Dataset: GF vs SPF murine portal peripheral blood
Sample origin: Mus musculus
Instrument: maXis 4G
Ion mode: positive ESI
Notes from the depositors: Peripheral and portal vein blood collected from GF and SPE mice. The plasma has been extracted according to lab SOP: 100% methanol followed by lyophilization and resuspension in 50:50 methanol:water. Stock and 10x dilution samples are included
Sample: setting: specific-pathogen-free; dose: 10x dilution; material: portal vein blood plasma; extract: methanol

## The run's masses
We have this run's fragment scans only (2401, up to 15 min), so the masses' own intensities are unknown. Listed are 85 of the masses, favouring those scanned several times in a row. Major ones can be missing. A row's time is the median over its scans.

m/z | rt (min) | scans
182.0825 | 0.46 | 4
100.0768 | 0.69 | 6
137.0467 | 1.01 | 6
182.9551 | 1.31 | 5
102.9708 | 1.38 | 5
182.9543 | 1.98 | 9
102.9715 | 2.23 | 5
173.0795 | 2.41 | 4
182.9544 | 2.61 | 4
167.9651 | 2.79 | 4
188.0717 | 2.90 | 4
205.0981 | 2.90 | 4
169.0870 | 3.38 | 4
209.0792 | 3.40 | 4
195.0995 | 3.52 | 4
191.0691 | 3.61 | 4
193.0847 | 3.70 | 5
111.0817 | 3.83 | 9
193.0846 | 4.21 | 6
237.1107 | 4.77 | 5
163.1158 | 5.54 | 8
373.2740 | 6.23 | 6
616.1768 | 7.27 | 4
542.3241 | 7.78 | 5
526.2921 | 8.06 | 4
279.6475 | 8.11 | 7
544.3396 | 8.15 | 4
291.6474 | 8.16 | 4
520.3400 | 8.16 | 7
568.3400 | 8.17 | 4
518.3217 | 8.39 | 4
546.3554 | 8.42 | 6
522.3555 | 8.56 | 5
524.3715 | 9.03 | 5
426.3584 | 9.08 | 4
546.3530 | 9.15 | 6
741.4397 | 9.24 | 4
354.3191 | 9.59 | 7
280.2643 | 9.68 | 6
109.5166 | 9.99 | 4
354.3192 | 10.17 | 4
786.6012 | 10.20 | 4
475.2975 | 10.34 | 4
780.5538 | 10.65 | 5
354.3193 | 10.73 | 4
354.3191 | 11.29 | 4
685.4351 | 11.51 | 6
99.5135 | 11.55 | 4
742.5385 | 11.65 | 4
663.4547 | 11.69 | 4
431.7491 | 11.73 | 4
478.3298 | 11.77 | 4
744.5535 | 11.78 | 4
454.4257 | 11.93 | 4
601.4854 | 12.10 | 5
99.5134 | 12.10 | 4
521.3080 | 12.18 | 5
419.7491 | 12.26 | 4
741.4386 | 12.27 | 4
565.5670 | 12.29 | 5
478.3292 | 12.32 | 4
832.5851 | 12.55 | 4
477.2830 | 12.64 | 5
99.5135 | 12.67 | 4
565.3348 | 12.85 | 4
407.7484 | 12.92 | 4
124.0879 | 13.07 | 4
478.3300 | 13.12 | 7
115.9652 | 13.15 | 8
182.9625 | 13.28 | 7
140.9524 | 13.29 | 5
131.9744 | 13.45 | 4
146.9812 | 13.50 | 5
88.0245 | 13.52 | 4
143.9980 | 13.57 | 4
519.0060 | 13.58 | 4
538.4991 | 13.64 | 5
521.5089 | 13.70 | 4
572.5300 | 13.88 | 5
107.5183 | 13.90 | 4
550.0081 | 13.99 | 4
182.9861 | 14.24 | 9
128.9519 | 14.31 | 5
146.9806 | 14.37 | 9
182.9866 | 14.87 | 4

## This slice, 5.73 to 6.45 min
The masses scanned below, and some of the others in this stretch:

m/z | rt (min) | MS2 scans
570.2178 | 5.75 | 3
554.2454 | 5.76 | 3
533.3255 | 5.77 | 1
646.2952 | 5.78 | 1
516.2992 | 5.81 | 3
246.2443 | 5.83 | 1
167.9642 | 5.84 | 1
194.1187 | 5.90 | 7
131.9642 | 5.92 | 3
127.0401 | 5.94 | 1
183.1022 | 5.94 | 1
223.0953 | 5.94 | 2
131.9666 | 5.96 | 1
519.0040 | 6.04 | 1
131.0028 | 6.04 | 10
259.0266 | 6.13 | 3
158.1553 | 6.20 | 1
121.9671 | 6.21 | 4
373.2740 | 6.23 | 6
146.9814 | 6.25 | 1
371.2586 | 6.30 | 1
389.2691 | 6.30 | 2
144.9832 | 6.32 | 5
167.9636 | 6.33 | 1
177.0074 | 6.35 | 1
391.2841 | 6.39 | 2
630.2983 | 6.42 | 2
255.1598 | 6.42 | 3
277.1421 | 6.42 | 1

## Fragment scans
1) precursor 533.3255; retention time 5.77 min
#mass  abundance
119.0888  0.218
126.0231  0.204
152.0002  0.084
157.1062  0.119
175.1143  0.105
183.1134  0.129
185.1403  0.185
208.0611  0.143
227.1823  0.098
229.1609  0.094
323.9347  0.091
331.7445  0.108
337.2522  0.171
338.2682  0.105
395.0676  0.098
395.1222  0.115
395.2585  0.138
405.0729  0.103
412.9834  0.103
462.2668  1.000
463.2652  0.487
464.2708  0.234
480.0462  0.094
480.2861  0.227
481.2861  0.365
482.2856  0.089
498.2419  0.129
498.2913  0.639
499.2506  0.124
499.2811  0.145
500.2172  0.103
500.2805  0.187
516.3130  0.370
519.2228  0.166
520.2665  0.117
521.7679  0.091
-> Tentatively Taurocholic acid, CC(CCC(=O)NCCS(=O)(=O)O)C1CCC2C3C(O)CC4CC(O)CCC4(C)C3CC(O)C12C or a related isomer (C26H45NO7S, [M+NH4]+). Confidence 0.58. Class: Steroids and steroid derivatives.
Peaks: m/z 500.2805 C26H44O7S+•; m/z 498.2913 C26H44NO6S+ (H2O + NH3 lost); m/z 481.2861 C26H43NO5S+•; m/z 463.2652 C25H39N2O4S+; m/z 229.1609 C16H21O+; m/z 208.0611 C10H10NO4+; m/z 183.1134 C9H15N2O2+; m/z 157.1062 C9H17S+; m/z 126.0231 C2H8NO3S+; m/z 119.0888 C6H15S+
Candidates for C26H45NO7S [M+NH4]+, with the chance of each: 5% CC(CCC(=O)NCCS(=O)(=O)O)C1CCC2C3(O)CCC4CC(O)CCC4(C)C3CC(O)C12C; 5% CC(CCC(=O)NCCS(=O)(=O)O)C1CCC2C3CC(O)C4CC(O)CCC4(C)C3CC(O)C12C; 5% Taurocholic acid, CC(CCC(=O)NCCS(=O)(=O)O)C1CCC2C3C(O)CC4CC(O)CCC4(C)C3CC(O)C12C; 85% other

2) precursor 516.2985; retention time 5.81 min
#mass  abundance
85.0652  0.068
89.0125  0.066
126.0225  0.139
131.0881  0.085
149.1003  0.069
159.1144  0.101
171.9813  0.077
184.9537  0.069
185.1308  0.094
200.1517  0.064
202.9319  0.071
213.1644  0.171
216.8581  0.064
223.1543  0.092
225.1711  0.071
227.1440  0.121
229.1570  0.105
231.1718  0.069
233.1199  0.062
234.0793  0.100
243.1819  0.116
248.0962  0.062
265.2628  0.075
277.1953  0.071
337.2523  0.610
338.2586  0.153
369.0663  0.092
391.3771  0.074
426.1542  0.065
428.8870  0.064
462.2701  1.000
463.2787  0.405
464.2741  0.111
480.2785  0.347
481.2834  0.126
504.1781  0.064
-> Appears at about the same time as scan 1, and together they fit one molecule, C26H45NO7S, as [M+NH4]+ there and [M+H]+ here. The ion is then C26H46NO7S+.
Peaks: m/z 480.2785 C26H42NO5S+ (2 H2O lost); m/z 463.2787 C26H41NO4S+•; m/z 462.2701 C26H40NO4S+ (3 H2O lost); m/z 277.1953 C21H25+; m/z 248.0962 C10H18NO4S+; m/z 233.1199 C14H17O3+; m/z 227.1440 C16H19O+; m/z 223.1543 C10H23O5+; m/z 213.1644 C16H21+; m/z 149.1003 C7H17OS+; m/z 126.0225 C2H8NO3S+; m/z 85.0652 C5H9O+
Candidates for C26H45NO7S [M+H]+, with the chance of each: 6% CC(CCC(=O)NCCS(=O)(=O)O)C1CCC2C3(O)CCC4CC(O)CCC4(C)C3CC(O)C12C; 4% taurohyocholic acid, CC(CCC(=O)NCCS(=O)(=O)O)C1CCC2C3C(O)C(O)C4CC(O)CCC4(C)C3CCC12C; 90% other

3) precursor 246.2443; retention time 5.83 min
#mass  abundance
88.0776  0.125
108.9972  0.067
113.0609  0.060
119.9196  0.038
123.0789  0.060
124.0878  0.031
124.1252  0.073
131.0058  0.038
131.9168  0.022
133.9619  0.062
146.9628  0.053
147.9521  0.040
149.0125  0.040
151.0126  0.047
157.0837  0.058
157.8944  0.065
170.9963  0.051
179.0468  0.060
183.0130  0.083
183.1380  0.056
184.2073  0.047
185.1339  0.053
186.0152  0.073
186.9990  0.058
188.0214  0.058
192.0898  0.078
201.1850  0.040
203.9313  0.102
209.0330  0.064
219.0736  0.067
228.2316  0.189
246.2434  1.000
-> Tentative composition C14H32NO2+. This scan alone may not settle the call.

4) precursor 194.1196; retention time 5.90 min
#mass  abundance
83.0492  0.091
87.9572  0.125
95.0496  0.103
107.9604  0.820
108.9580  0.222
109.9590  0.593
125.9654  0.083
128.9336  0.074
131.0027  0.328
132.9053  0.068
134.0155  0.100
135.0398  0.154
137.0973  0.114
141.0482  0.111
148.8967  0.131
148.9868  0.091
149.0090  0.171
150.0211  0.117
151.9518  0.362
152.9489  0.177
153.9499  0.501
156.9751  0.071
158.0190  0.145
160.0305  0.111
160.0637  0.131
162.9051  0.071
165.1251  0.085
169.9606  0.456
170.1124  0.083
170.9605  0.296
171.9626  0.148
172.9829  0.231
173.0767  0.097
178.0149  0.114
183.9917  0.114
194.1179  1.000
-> Likely inorganic or metal-containing ion. This scan alone may not settle the call. Confidence 0.78.

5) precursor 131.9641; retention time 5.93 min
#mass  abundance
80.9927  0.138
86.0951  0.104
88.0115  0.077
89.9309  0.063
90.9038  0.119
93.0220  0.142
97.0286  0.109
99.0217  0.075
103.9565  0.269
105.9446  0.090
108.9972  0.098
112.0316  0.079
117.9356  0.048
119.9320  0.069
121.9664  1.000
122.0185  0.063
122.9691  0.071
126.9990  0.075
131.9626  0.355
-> Likely inorganic or metal-containing ion. This scan alone may not settle the call. Confidence 0.78.

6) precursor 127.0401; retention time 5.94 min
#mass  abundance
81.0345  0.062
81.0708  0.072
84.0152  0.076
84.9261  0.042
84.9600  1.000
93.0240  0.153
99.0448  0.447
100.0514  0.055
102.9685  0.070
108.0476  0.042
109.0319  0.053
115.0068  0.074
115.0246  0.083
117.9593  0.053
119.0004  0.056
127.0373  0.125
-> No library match. No confident formula. Neutral losses: CO to 99.0448.

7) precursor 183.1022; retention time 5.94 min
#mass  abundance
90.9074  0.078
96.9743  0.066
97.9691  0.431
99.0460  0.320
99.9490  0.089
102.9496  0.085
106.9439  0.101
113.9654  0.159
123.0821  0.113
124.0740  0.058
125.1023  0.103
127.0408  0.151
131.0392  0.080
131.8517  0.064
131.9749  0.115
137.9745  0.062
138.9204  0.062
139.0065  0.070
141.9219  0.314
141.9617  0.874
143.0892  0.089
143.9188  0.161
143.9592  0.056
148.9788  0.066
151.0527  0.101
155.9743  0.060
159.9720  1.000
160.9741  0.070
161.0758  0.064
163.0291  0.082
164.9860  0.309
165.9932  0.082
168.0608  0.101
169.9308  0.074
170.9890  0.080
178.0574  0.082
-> Composition C10H15O3+; not identified further. This scan alone may not settle the call. Some main peaks are unassigned, so the spectrum may be mixed.

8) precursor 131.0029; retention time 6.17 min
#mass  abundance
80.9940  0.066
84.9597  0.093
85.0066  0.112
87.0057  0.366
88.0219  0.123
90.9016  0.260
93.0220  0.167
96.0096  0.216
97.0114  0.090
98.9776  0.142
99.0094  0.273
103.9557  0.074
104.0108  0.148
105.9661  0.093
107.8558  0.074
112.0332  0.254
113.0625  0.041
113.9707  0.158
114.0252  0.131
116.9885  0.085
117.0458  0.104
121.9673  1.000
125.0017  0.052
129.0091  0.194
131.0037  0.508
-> Likely inorganic or metal-containing ion. This scan alone may not settle the call. Confidence 0.78.

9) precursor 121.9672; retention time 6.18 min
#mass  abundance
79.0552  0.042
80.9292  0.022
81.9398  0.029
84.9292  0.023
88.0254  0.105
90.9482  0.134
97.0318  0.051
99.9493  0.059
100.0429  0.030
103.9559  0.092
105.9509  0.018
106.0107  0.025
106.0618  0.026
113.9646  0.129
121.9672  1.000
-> Likely inorganic or metal-containing ion. Confidence 0.80.

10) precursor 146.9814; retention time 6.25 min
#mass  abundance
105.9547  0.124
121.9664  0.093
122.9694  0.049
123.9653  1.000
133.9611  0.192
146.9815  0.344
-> Likely inorganic or metal-containing ion. Confidence 0.80.

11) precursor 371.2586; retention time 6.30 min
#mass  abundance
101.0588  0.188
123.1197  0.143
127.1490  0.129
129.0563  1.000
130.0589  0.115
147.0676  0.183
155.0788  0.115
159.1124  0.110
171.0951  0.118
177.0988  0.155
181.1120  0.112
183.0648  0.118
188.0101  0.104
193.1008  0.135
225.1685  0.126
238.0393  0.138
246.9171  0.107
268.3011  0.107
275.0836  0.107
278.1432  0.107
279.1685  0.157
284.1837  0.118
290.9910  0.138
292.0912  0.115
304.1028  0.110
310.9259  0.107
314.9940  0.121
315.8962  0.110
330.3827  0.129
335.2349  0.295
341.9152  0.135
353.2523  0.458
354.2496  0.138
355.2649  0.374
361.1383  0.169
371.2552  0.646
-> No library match. No confident formula.

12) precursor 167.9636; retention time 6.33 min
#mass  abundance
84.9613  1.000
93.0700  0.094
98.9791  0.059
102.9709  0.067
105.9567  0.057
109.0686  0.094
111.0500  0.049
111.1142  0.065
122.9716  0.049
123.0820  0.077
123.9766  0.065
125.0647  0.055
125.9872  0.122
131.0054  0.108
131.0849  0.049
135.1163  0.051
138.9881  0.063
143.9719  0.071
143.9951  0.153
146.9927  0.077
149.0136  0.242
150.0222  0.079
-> Likely inorganic or metal-containing ion. This scan alone may not settle the call. Confidence 0.78.

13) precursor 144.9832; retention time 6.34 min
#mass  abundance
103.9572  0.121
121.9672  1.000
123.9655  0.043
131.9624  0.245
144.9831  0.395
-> Likely chromium adduct ion: CrC2H7NO3+. This scan alone may not settle the call. Confidence 0.81.

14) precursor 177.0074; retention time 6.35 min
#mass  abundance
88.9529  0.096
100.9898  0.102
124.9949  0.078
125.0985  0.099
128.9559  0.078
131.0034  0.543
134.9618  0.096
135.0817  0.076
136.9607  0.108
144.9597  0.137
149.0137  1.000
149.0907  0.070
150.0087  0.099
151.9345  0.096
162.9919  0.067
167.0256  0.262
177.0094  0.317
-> Likely metal adduct ion. Confidence 0.97.

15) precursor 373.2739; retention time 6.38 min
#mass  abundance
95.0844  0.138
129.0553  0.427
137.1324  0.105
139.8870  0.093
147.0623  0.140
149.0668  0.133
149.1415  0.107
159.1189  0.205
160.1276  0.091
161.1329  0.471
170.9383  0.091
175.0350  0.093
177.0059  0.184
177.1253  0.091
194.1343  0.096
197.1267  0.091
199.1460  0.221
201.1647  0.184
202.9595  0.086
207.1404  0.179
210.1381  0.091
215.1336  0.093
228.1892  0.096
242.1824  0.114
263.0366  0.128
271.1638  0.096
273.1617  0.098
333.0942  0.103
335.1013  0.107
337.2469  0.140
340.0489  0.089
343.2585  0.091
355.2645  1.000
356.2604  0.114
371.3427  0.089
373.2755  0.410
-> Composition C24H37O3+; not identified further. Confidence 0.99.
Peaks: m/z 373.2755 C24H37O3+ (precursor); m/z 355.2645 C24H35O2+ (H2O lost); m/z 207.1404 C13H19O2+ (C11H18O lost); m/z 201.1647 C15H21+ (C9H16O3 lost); m/z 161.1329 C12H17+; m/z 137.1324 C10H17+; m/z 129.0553 C6H9O3+

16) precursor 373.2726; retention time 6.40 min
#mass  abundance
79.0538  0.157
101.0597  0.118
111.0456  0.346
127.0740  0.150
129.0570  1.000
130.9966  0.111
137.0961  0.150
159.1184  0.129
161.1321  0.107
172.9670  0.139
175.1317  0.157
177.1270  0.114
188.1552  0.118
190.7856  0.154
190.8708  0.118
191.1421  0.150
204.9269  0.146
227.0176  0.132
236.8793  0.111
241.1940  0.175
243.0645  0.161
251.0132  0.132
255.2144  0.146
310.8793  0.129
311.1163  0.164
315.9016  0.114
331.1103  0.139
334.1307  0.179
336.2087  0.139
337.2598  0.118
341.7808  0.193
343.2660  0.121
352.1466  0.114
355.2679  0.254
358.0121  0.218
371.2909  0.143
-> Composition C24H37O3+; not identified further. This scan alone may not settle the call. Some main peaks are unassigned, so the spectrum may be mixed.

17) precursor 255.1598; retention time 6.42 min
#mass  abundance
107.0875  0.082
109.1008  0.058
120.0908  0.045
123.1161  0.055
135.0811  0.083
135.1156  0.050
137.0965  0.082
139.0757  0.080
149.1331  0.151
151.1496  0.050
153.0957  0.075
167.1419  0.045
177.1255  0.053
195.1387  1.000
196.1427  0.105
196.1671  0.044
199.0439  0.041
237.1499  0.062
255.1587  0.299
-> Composition C14H23O4+; not identified further. Confidence 0.91.
Peaks: m/z 255.1587 C14H23O4+ (precursor); m/z 237.1499 C14H21O3+ (H2O lost); m/z 195.1387 C12H19O2+ (C2H4O2 lost); m/z 151.1496 C11H19+ (C3H4O4 lost); m/z 149.1331 C11H17+ (C3H6O4 lost); m/z 139.0757 C8H11O2+ (C6H12O2 lost); m/z 137.0965 C9H13O+ (C5H10O3 lost); m/z 135.0811 C9H11O+ (C5H12O3 lost)

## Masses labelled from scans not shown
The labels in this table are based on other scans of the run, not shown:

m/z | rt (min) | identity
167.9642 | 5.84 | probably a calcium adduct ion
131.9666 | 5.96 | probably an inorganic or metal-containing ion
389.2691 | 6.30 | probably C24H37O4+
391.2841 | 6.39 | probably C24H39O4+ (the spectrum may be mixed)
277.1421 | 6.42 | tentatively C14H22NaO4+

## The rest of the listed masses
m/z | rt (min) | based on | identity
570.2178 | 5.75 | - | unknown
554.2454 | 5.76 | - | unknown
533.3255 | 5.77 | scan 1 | tentatively Taurocholic acid or an isomer, C26H45NO7S [M+NH4]+
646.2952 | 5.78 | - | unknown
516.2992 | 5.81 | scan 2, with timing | probably [M+H]+ of the molecule that gives 533.3255 (tentatively Taurocholic acid or an isomer)
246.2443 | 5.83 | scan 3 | tentatively C14H32NO2+
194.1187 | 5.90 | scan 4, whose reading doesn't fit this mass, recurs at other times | unknown (perhaps background, or a peak's tail)
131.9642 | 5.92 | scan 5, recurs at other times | probably an inorganic or metal-containing ion (perhaps background, or a peak's tail)
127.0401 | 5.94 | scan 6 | unknown
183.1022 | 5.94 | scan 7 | probably C10H15O3+ (the spectrum may be mixed)
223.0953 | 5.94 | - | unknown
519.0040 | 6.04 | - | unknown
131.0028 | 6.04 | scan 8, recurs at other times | probably an inorganic or metal-containing ion (perhaps background, or a peak's tail)
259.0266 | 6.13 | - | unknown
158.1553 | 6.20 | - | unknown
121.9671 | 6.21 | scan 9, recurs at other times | probably an inorganic or metal-containing ion (perhaps background, or a peak's tail)
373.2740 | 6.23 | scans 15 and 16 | C24H37O3+
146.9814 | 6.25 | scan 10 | probably an inorganic or metal-containing ion
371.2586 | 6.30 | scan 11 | unknown
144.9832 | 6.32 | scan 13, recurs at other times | probably a chromium adduct ion (perhaps background, or a peak's tail)
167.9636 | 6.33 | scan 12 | probably an inorganic or metal-containing ion
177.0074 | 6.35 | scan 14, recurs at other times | probably a metal adduct ion (perhaps background, or a peak's tail)
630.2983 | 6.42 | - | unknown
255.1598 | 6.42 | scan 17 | C14H23O4+

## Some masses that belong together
- At 5.77 min, 2 masses probably come from one molecule, tentatively Taurocholic acid or an isomer (C26H45NO7S): 533.3255 [M+NH4]+ and 516.2992 [M+H]+.